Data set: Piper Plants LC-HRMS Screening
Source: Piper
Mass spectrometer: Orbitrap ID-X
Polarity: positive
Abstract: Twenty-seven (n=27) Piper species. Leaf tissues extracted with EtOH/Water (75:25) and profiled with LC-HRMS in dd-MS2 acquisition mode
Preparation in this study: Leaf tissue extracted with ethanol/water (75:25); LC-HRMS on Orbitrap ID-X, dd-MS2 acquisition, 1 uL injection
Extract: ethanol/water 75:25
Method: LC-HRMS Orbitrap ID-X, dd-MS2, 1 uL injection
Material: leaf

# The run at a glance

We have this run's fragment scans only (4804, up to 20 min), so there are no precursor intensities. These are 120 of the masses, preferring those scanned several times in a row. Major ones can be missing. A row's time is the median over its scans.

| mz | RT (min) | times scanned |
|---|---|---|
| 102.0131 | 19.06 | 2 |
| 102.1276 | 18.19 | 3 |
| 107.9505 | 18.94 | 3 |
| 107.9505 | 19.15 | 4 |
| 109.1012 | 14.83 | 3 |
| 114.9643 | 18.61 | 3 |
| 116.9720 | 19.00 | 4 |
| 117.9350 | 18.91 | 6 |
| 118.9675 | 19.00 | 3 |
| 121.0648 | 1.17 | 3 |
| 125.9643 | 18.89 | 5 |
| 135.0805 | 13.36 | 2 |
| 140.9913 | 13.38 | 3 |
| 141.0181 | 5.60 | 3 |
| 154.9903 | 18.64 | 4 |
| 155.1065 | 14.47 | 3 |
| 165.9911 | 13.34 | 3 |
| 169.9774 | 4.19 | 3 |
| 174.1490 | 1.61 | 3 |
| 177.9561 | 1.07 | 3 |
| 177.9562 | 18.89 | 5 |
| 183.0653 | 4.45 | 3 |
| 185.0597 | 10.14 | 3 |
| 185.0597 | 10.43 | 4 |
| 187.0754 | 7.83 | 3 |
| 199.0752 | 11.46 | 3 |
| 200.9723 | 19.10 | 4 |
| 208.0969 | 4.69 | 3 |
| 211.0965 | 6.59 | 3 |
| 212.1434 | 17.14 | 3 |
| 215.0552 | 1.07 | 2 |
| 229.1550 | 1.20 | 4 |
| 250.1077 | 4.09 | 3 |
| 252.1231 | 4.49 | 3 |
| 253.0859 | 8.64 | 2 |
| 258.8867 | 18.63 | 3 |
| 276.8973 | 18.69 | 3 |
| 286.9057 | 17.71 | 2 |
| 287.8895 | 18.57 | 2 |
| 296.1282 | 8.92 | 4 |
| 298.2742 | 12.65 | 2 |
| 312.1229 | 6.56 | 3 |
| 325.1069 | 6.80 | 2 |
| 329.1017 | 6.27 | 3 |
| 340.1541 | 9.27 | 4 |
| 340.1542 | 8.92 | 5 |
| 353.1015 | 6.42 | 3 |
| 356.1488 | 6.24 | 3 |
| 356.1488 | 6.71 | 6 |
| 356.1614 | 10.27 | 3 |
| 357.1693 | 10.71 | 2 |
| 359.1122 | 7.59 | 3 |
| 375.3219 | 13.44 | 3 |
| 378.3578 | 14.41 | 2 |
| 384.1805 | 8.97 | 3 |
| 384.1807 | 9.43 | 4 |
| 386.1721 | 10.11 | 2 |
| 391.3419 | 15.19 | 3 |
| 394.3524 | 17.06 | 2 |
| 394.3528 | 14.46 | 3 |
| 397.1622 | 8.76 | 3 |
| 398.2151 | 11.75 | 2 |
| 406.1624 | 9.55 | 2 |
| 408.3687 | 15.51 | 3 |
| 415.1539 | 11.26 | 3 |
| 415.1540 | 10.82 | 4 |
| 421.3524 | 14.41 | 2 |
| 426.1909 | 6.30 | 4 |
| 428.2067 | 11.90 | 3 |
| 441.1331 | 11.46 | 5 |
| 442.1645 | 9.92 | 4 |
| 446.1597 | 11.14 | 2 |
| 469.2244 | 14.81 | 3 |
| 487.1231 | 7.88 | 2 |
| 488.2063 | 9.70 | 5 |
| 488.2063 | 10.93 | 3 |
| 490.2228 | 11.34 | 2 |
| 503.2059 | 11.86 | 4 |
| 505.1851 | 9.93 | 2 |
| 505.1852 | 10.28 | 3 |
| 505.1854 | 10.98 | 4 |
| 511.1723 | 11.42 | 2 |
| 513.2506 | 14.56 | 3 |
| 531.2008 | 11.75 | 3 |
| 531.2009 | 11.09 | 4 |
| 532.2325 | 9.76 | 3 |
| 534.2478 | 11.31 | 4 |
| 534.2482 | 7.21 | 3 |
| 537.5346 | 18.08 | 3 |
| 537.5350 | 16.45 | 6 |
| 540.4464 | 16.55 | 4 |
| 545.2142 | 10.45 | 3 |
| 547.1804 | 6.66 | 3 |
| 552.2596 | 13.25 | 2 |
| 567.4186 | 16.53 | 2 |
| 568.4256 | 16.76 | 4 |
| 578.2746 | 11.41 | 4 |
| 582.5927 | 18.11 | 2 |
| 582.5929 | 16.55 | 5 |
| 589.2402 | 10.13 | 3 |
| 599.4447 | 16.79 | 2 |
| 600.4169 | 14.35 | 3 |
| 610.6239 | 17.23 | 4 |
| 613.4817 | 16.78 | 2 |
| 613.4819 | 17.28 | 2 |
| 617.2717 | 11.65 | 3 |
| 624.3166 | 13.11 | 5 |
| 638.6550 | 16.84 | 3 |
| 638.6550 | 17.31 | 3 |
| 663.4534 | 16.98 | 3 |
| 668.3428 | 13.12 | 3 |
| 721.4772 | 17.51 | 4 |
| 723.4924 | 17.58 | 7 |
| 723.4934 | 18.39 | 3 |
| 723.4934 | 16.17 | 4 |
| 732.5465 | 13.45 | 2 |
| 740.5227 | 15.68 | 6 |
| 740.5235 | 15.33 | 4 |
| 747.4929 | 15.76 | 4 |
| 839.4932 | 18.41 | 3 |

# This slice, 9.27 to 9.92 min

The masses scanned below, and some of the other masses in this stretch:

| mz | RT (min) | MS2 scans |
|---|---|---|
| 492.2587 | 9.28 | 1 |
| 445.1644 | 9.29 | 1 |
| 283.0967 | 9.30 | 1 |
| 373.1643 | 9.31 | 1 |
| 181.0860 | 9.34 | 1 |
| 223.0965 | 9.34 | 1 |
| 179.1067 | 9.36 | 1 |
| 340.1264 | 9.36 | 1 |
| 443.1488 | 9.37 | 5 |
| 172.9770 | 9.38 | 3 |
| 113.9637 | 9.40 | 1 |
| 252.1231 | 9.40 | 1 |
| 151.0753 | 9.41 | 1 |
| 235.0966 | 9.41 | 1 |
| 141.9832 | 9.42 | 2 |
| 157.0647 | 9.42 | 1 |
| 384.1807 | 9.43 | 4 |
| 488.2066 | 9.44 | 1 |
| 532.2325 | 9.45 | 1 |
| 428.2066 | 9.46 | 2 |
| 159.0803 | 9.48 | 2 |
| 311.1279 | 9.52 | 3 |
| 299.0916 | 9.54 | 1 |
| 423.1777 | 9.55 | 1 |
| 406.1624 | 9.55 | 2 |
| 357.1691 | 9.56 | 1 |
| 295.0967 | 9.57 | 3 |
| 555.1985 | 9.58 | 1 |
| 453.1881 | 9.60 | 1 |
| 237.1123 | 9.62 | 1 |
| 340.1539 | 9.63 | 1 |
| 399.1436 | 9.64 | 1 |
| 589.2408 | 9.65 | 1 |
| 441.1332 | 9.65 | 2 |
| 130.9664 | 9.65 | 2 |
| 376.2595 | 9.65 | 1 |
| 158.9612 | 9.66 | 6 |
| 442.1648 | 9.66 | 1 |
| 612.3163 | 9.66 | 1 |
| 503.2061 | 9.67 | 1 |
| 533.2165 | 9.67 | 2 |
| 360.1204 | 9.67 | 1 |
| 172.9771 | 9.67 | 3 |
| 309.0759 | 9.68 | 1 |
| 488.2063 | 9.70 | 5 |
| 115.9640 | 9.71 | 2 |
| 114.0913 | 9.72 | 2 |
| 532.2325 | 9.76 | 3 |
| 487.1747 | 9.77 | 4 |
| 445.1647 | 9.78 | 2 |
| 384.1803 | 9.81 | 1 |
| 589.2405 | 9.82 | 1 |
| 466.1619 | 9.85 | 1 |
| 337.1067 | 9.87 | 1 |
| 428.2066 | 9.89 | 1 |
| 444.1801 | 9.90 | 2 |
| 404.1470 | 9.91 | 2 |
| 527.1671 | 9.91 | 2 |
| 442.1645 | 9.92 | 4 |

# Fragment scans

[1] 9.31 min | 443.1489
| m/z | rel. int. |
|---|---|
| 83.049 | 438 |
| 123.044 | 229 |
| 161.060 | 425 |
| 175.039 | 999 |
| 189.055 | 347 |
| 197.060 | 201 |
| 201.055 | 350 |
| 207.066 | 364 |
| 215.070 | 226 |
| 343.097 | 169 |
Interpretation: Ion C27H23O6+, likely [M+H]+ of C27H22O6; structure open.
Possible structures for C27H22O6 [M+H]+ (probability): 0.49 Mulberrofuran H, CC12C=C(c3c(O)cc(-c4cc5ccc(O)cc5o4)cc3O)CC(C1)c1ccc(O)cc1O2 | 0.51 something else
Annotated peaks: m/z 83.049 C5H7O+ | m/z 123.044 C7H7O2+ | m/z 161.060 C10H9O2+ | m/z 175.039 C10H7O3+ | m/z 189.055 C11H9O3+ | m/z 197.060 C13H9O2+ | m/z 201.055 C12H9O3+ | m/z 207.066 C11H11O4+ | m/z 215.070 C13H11O3+ | m/z 343.097 C22H15O4+

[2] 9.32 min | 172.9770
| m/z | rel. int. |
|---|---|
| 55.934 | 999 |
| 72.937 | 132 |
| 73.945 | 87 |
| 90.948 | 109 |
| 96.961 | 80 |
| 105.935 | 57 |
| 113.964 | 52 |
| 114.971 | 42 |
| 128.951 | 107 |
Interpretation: Likely inorganic or metal-containing ion.

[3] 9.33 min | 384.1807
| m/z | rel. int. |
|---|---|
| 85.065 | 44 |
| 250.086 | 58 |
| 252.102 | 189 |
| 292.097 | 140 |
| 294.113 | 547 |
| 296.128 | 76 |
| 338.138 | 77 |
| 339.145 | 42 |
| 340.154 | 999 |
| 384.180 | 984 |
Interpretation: Tentative composition C22H26NO5+.
Annotated peaks: m/z 85.065 C5H9O+ | m/z 250.086 C16H12NO2+ | m/z 252.102 C16H14NO2+ | m/z 294.113 C18H16NO3+ | m/z 296.128 C18H18NO3+ | m/z 338.138 C20H20NO4+ | m/z 340.154 C20H22NO4+ | m/z 384.180 precursor

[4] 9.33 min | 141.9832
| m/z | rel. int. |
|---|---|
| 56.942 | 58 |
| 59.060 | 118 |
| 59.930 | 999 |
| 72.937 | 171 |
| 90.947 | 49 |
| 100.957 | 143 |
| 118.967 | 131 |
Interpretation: Likely inorganic or metal-containing ion.

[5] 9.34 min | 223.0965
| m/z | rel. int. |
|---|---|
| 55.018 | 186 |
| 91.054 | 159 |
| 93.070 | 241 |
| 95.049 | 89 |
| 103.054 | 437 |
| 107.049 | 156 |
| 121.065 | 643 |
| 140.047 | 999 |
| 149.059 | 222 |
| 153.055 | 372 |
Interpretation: Composition C12H15O4+; not identified further.
Annotated peaks: m/z 55.018 C3H3O+ | m/z 91.054 C7H7+ | m/z 93.070 C7H9+ | m/z 95.049 C6H7O+ | m/z 103.054 C8H7+ | m/z 107.049 C7H7O+ | m/z 121.065 C8H9O+ | m/z 140.047 C7H8O3+• | m/z 149.059 C9H9O2+ | m/z 153.055 C8H9O3+

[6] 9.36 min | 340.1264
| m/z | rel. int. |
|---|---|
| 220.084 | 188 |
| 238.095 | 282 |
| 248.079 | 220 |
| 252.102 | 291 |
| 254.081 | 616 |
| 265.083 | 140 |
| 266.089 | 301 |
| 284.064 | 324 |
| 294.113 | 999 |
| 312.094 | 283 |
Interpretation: Tentative composition C20H19O5+. The selected precursor is its M+1 isotope peak.

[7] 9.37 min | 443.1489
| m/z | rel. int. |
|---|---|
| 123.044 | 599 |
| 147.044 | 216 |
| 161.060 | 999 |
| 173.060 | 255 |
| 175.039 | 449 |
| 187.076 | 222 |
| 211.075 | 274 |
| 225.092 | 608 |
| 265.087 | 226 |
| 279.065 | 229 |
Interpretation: Tentatively Mulberrofuran H, CC12C=C(c3c(O)cc(-c4cc5ccc(O)cc5o4)cc3O)CC(C1)c1ccc(O)cc1O2 or a related isomer (C27H22O6, [M+H]+).
Possible structures for C27H22O6 [M+H]+ (probability): 0.36 Mulberrofuran H, CC12C=C(c3c(O)cc(-c4cc5ccc(O)cc5o4)cc3O)CC(C1)c1ccc(O)cc1O2 | 0.64 something else
Annotated peaks: m/z 123.044 C7H7O2+ | m/z 147.044 C9H7O2+ | m/z 161.060 C10H9O2+ | m/z 173.060 C11H9O2+ | m/z 175.039 C10H7O3+ | m/z 187.076 C12H11O2+ | m/z 211.075 C14H11O2+ | m/z 279.065 C17H11O4+

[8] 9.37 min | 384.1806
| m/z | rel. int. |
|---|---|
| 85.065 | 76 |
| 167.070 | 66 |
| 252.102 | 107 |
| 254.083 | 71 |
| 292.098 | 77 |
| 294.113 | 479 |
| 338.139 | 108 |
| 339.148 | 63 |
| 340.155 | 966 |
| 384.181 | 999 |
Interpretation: Tentative composition C22H26NO5+.

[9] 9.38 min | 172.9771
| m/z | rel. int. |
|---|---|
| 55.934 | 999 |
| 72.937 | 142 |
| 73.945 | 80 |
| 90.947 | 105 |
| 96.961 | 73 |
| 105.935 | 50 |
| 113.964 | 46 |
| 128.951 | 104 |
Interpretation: Likely inorganic or metal-containing ion.

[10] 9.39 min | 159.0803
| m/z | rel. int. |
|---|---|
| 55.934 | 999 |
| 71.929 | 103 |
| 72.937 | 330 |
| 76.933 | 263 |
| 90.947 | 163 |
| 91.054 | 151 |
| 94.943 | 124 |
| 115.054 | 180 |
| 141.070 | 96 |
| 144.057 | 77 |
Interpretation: Likely inorganic or metal-containing ion.

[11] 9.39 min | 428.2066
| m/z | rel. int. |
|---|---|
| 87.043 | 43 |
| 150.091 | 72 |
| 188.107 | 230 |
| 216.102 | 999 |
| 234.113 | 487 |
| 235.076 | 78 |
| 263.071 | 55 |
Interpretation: Ion C24H30NO6+, likely [M+H]+ of C24H29NO6; structure open.
Annotated peaks: m/z 87.043 C4H7O2+ | m/z 150.091 C9H12NO+ | m/z 188.107 C12H14NO+ | m/z 216.102 C13H14NO2+ | m/z 234.113 C13H16NO3+ | m/z 235.076 C16H11O2+

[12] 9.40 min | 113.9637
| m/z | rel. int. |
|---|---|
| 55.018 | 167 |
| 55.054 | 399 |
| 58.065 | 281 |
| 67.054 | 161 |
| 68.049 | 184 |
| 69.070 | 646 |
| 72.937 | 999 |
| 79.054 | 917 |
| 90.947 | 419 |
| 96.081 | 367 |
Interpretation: No annotation.

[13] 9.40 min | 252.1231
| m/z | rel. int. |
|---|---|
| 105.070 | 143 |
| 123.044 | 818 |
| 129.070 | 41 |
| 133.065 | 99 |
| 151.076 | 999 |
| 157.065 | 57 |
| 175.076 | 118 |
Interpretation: Composition C13H18NO4+; not identified further. Likely class: Phenol esters.
Possible structures for C13H14O4 [M+NH4]+ (probability): 0.35 4-Allyl-1,2-diacetoxybenzene, C=CCc1ccc(OC(C)=O)c(OC(C)=O)c1 | 0.05 (2-acetyloxy-3-prop-2-enylphenyl) acetate, C=CCc1cccc(OC(C)=O)c1OC(C)=O | 0.60 something else
Annotated peaks: m/z 105.070 C8H9+ | m/z 123.044 C7H7O2+ | m/z 129.070 C10H9+ | m/z 133.065 C9H9O+ | m/z 151.076 C9H11O2+ | m/z 157.065 C11H9O+ | m/z 175.076 C11H11O2+

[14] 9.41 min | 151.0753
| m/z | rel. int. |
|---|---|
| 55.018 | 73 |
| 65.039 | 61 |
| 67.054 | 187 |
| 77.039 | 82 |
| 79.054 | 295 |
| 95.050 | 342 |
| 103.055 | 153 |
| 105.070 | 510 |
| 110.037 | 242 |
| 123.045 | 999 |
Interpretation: Ion C9H11O2+, likely [M+H]+ of C9H10O2; structure open. Likely class: Phenols.
Annotated peaks: m/z 55.018 C3H3O+ | m/z 65.039 C5H5+ | m/z 67.054 C5H7+ | m/z 77.039 C6H5+ | m/z 79.054 C6H7+ | m/z 95.050 C6H7O+ | m/z 103.055 C8H7+ | m/z 105.070 C8H9+ | m/z 110.037 C6H6O2+• | m/z 123.045 C7H7O2+

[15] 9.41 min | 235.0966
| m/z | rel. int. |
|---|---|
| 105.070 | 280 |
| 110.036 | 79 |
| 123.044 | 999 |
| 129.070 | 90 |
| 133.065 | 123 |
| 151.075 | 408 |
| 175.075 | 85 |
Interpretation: Composition C13H15O4+; not identified further. Likely class: Phenol esters.
Annotated peaks: m/z 105.070 C8H9+ | m/z 123.044 C7H7O2+ | m/z 129.070 C10H9+ | m/z 133.065 C9H9O+ | m/z 151.075 C9H11O2+ | m/z 175.075 C11H11O2+

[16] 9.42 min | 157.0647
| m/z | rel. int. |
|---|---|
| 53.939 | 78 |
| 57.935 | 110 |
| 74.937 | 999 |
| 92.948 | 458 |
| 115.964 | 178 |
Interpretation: Composition C11H9O+; not identified further. This ion alone may not settle the call. Some main peaks are unassigned, so the spectrum may be mixed.

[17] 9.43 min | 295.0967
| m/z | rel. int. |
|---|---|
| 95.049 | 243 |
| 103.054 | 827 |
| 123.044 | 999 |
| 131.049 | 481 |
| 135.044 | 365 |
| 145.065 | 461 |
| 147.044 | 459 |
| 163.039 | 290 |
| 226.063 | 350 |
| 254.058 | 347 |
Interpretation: Ion C18H15O4+, likely [M+H]+ of C18H14O4; structure open.
Annotated peaks: m/z 95.049 C6H7O+ | m/z 103.054 C8H7+ | m/z 123.044 C7H7O2+ | m/z 131.049 C9H7O+ | m/z 135.044 C8H7O2+ | m/z 145.065 C10H9O+ | m/z 147.044 C9H7O2+ | m/z 163.039 C9H7O3+ | m/z 226.063 C14H10O3+•

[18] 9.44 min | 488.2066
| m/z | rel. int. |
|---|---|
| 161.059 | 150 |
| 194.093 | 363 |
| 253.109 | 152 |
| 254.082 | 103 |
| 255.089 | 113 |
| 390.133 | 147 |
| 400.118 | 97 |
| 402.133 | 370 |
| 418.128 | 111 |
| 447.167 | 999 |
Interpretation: Tentative composition C29H30NO6+.
Annotated peaks: m/z 161.059 C10H9O2+ | m/z 194.093 C11H14O3+• | m/z 253.109 C16H15NO2+• | m/z 254.082 C15H12NO3+ | m/z 255.089 C15H13NO3+• | m/z 390.133 C23H20NO5+ | m/z 400.118 C24H18NO5+ | m/z 402.133 C24H20NO5+ | m/z 418.128 C24H20NO6+ | m/z 447.167 C26H25NO6+•

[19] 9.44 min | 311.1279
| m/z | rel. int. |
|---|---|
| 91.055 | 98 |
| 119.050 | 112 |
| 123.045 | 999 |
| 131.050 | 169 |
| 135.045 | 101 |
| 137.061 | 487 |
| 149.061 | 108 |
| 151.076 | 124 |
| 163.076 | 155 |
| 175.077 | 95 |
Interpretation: Tentative composition C19H19O4+. May be an in-source fragment.
Annotated peaks: m/z 91.055 C7H7+ | m/z 123.045 C7H7O2+ | m/z 131.050 C9H7O+

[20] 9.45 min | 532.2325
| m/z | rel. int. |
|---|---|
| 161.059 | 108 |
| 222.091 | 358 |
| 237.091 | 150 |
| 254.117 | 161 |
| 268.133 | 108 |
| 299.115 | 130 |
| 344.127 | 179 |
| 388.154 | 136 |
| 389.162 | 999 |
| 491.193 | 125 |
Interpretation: Formula candidates: C31H34NO7+, score 0.78; C23H38N3O9S+, score 0.09. Top candidate: [M+H]+ of C31H33NO7. Assuming C31H34NO7+: assigned ions: 388.154 C24H22NO4+, 344.127 C22H18NO3+, 268.133 C17H18NO2+, 254.117 C16H16NO2+, 237.091 C16H13O2+, 222.091 C15H12NO+, 161.059 C10H9O2+.

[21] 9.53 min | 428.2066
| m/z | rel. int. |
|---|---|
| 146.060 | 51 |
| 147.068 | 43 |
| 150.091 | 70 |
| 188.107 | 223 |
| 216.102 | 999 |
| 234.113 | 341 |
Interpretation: Ion C24H30NO6+, likely [M+H]+ of C24H29NO6; structure open.
Annotated peaks: m/z 146.060 C9H8NO+ | m/z 150.091 C9H12NO+ | m/z 188.107 C12H14NO+ | m/z 216.102 C13H14NO2+ | m/z 234.113 C13H16NO3+

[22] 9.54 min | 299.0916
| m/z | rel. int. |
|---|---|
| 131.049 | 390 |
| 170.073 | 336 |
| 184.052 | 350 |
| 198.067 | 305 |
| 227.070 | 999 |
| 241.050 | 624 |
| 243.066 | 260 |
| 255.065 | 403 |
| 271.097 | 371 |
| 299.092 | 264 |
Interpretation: Composition C17H15O5+; not identified further.
Annotated peaks: m/z 131.049 C9H7O+ | m/z 170.073 C12H10O+• | m/z 184.052 C12H8O2+• | m/z 198.067 C13H10O2+• | m/z 227.070 C14H11O3+ | m/z 241.050 C14H9O4+ | m/z 255.065 C15H11O4+ | m/z 299.092 precursor

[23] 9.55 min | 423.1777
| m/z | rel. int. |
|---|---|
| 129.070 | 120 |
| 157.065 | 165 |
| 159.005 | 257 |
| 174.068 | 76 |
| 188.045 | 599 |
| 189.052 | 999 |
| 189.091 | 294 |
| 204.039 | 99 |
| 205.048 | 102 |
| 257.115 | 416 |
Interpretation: Tentative composition C23H28NaO6+. This ion alone may not settle the call.
Annotated peaks: m/z 129.070 C10H9+ | m/z 157.065 C11H9O+ | m/z 159.005 C7H4NaO3+ | m/z 188.045 C9H9NaO3+• | m/z 189.052 C9H10NaO3+ | m/z 189.091 C12H13O2+ | m/z 257.115 C14H18NaO3+

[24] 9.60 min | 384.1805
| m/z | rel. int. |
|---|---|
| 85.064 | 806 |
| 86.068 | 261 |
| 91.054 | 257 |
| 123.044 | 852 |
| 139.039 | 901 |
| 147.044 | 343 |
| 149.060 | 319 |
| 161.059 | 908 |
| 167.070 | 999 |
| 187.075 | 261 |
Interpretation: Tentative composition C22H26NO5+.
Annotated peaks: m/z 85.064 C5H9O+ | m/z 91.054 C7H7+ | m/z 123.044 C7H7O2+ | m/z 139.039 C7H7O3+ | m/z 147.044 C9H7O2+ | m/z 149.060 C9H9O2+ | m/z 161.059 C10H9O2+ | m/z 167.070 C9H11O3+ | m/z 187.075 C12H11O2+

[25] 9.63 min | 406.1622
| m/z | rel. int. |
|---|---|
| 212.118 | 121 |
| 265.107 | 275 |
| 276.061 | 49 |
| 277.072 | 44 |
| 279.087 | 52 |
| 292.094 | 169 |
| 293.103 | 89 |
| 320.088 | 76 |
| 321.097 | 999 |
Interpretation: Tentative composition C22H25NNaO5+. This ion alone may not settle the call.
Annotated peaks: m/z 265.107 C14H17O5+ | m/z 292.094 C16H15NNaO3+ | m/z 320.088 C17H15NNaO4+ | m/z 321.097 C17H16NNaO4+•

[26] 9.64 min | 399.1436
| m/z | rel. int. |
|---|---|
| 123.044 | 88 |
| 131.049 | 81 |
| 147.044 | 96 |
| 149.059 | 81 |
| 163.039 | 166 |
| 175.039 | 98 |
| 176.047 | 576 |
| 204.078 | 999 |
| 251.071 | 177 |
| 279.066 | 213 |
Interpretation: Tentative composition C22H23O7+.
Possible structures for C22H22O7 [M+H]+ (probability): 0.38 CCOC(=O)C(C)Oc1ccc2c(=O)c(Oc3cccc(OC)c3)c(C)oc2c1 | 0.62 something else
Annotated peaks: m/z 123.044 C7H7O2+ | m/z 131.049 C9H7O+ | m/z 147.044 C9H7O2+ | m/z 149.059 C9H9O2+ | m/z 163.039 C9H7O3+ | m/z 175.039 C10H7O3+ | m/z 176.047 C10H8O3+• | m/z 204.078 C12H12O3+• | m/z 251.071 C16H11O3+

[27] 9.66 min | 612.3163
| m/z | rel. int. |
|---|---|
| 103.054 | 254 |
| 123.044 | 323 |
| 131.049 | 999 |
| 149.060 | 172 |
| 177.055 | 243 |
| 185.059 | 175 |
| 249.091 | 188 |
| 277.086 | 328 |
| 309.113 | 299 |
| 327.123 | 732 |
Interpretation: Low-mass fragments fit 123.044 C7H7O2+, 103.054 C8H7+.

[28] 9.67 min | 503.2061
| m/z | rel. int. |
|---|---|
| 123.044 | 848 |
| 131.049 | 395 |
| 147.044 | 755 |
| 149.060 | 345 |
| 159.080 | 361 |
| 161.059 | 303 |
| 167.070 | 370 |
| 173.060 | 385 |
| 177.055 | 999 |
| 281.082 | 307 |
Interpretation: Low-mass fragments fit 167.070 C9H11O3+, 123.044 C7H7O2+. Formula candidates: C25H36NaO7S+, score 0.09.

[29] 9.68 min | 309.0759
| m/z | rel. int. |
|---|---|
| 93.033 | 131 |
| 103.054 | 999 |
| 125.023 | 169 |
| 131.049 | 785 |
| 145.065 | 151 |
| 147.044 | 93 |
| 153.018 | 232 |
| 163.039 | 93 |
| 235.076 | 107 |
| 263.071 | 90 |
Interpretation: Composition C18H13O5+; not identified further.
Annotated peaks: m/z 93.033 C6H5O+ | m/z 103.054 C8H7+ | m/z 125.023 C6H5O3+ | m/z 131.049 C9H7O+ | m/z 145.065 C10H9O+ | m/z 147.044 C9H7O2+ | m/z 153.018 C7H5O4+ | m/z 163.039 C9H7O3+

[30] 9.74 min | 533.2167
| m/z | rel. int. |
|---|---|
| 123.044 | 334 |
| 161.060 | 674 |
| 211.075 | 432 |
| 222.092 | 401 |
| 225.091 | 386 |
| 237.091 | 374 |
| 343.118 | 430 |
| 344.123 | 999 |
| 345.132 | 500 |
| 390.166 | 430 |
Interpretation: Tentative composition C31H33O8+.
Annotated peaks: m/z 123.044 C7H7O2+ | m/z 161.060 C10H9O2+ | m/z 211.075 C14H11O2+ | m/z 225.091 C15H13O2+ | m/z 237.091 C16H13O2+ | m/z 343.118 C19H19O6+ | m/z 345.132 C19H21O6+ | m/z 390.166 C21H26O7+•

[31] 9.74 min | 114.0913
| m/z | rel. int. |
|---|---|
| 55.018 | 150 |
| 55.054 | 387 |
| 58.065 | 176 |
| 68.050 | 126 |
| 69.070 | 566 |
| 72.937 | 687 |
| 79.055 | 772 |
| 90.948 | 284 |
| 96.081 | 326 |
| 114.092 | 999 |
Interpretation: Ion C6H12NO+, likely [M+H]+ of C6H11NO; structure open.
Possible structures (probability): 0.12 Caprolactam, OC1=NCCCCC1 as [M+H]+ | 0.04 Aminocaproic acid, NCCCCCC(=O)O as [M+H-H2O]+ | 0.04 Leucine, CC(C)CC(N)C(=O)O as [M+H-H2O]+ | 0.03 3-iminohexan-2-one, CCCC(=N)C(C)=O as [M+H]+ | 0.77 something else
Annotated peaks: m/z 55.018 C3H3O+ | m/z 55.054 C4H7+ | m/z 58.065 C3H8N+ | m/z 68.050 C4H6N+ | m/z 69.070 C5H9+ | m/z 79.055 C6H7+ | m/z 96.081 C6H10N+ | m/z 114.092 precursor

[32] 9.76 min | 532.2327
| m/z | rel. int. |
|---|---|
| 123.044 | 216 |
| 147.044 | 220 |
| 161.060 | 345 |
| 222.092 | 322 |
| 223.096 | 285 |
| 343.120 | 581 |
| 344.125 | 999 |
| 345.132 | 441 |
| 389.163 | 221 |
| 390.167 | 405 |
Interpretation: Low-mass fragments fit 123.044 C7H7O2+.

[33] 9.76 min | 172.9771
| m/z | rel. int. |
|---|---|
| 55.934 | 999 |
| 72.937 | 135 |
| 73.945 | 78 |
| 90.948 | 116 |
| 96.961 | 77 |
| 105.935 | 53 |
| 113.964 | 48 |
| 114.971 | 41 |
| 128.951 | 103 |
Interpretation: Likely inorganic or metal-containing ion.

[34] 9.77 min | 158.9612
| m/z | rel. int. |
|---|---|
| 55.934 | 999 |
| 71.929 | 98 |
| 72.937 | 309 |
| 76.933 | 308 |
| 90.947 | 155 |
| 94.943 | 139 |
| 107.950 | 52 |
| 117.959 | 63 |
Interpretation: Likely inorganic or metal-containing ion.

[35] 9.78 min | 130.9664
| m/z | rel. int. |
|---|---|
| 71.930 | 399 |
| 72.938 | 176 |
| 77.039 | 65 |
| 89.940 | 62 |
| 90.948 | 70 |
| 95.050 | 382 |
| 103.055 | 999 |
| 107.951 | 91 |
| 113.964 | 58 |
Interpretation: Likely inorganic or metal-containing ion. A better scan would help confirm this.

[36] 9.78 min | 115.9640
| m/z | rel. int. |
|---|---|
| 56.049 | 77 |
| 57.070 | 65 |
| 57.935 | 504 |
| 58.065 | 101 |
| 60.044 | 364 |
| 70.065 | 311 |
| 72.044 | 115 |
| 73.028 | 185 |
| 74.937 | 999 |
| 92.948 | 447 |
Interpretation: Likely nickel adduct ion: NiC2H4NO+.

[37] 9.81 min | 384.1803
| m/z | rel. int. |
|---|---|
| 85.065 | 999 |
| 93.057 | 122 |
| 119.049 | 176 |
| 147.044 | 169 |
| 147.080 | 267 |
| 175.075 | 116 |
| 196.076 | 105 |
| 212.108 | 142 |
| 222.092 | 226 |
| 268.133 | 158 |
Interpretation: Ion C22H26NO5+, likely [M+H]+ of C22H25NO5; structure open.
Annotated peaks: m/z 85.065 C5H9O+ | m/z 93.057 C6H7N+• | m/z 119.049 C8H7O+ | m/z 147.044 C9H7O2+ | m/z 147.080 C10H11O+ | m/z 175.075 C11H11O2+ | m/z 196.076 C13H10NO+ | m/z 222.092 C15H12NO+ | m/z 268.133 C17H18NO2+

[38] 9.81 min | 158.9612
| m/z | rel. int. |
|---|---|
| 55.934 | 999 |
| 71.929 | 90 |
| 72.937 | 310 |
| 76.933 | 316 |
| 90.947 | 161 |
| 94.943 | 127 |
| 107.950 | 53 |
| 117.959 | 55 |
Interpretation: Likely inorganic or metal-containing ion.

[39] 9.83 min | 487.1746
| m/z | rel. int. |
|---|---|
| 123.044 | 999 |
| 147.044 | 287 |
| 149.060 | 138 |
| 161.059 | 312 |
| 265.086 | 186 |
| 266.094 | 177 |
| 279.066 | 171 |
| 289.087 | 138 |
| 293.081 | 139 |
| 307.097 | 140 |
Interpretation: Likely calcium adduct ion: CaC17H37NO10S+.

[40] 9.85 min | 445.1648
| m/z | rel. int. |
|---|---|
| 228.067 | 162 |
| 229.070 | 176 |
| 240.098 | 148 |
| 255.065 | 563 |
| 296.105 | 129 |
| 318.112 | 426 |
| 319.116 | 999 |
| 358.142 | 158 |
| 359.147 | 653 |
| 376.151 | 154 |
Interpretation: Tentative composition C27H25O6+. A better scan would help confirm this.

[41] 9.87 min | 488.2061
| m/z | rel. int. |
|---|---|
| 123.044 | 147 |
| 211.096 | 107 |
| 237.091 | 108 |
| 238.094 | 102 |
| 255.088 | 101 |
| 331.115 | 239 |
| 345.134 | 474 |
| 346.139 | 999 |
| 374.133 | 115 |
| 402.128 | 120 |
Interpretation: Tentative composition C29H30NO6+.

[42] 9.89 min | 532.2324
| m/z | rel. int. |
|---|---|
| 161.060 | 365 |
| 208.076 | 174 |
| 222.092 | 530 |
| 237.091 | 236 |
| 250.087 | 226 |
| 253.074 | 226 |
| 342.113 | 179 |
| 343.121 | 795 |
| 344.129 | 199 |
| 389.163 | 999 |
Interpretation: Formula candidates: C26H39NNaO7S+, score 0.12.

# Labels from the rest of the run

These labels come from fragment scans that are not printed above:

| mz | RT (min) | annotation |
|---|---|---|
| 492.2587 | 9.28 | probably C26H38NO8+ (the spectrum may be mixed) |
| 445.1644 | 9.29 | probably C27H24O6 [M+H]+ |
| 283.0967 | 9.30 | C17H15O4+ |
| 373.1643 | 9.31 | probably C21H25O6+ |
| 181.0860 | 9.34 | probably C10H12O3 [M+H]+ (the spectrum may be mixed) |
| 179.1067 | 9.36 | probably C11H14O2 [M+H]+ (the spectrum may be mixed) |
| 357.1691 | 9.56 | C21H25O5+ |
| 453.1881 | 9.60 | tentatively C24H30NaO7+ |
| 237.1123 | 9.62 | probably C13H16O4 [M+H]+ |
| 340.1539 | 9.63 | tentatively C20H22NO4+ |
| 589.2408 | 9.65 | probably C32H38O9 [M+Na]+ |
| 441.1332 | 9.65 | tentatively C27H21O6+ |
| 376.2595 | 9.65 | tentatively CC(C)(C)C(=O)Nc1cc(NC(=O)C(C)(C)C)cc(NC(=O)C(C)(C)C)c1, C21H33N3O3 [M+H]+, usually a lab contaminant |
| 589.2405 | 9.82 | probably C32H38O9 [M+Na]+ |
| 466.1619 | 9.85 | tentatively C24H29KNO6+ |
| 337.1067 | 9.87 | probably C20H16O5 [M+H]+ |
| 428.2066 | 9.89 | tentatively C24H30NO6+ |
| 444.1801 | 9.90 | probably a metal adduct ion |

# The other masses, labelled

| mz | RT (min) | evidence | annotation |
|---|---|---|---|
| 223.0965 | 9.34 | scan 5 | C12H15O4+ |
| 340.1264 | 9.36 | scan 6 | perhaps an isotope peak of C20H19O5+ |
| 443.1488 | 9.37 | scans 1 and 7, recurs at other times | tentatively Mulberrofuran H or an isomer, C27H22O6 [M+H]+ (perhaps background, or a peak's tail) |
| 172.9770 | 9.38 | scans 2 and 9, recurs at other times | probably an inorganic or metal-containing ion (perhaps background, or a peak's tail) |
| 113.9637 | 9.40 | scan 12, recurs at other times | unassigned (perhaps background, or a peak's tail) |
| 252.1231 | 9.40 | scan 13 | C13H18NO4+ |
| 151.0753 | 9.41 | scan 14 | probably C9H10O2 [M+H]+ |
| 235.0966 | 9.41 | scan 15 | C13H15O4+ |
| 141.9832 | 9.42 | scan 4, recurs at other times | probably an inorganic or metal-containing ion (perhaps background, or a peak's tail) |
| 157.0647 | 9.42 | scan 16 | probably C11H9O+ (the spectrum may be mixed) |
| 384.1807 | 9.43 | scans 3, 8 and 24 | tentatively C22H26NO5+ |
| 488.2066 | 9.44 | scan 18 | tentatively C29H30NO6+ |
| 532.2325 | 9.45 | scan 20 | unassigned |
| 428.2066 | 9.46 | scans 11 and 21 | probably C24H29NO6 [M+H]+ |
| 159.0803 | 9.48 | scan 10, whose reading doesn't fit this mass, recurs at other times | unassigned (perhaps background, or a peak's tail) |
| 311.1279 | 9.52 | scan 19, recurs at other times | tentatively C19H19O4+ (perhaps background, or a peak's tail) |
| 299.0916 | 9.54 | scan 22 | C17H15O5+ |
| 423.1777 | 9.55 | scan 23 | tentatively C23H28NaO6+ |
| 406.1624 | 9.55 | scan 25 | tentatively C22H25NNaO5+ |
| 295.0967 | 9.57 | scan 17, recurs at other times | probably C18H14O4 [M+H]+ (perhaps background, or a peak's tail) |
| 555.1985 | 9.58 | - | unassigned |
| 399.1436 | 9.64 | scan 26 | tentatively C22H23O7+ |
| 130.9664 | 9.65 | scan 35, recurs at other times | probably an inorganic or metal-containing ion (perhaps background, or a peak's tail) |
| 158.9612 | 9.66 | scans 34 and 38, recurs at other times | probably an inorganic or metal-containing ion (perhaps background, or a peak's tail) |
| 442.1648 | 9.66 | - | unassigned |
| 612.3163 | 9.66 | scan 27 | unassigned |
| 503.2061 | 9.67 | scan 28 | unassigned |
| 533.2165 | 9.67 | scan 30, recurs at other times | tentatively C31H33O8+ (perhaps background, or a peak's tail) |
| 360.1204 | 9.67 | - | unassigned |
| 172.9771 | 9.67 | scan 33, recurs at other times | probably an inorganic or metal-containing ion (perhaps background, or a peak's tail) |
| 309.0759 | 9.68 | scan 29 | C18H13O5+ |
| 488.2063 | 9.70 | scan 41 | tentatively C29H30NO6+ |
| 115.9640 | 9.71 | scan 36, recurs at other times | probably a nickel adduct ion (perhaps background, or a peak's tail) |
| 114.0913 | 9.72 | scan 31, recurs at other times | probably C6H11NO [M+H]+ (perhaps background, or a peak's tail) |
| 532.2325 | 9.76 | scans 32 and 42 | unassigned |
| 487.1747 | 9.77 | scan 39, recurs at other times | probably a calcium adduct ion (perhaps background, or a peak's tail) |
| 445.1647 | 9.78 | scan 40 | tentatively C27H25O6+ |
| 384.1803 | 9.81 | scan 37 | probably C22H25NO5 [M+H]+ |
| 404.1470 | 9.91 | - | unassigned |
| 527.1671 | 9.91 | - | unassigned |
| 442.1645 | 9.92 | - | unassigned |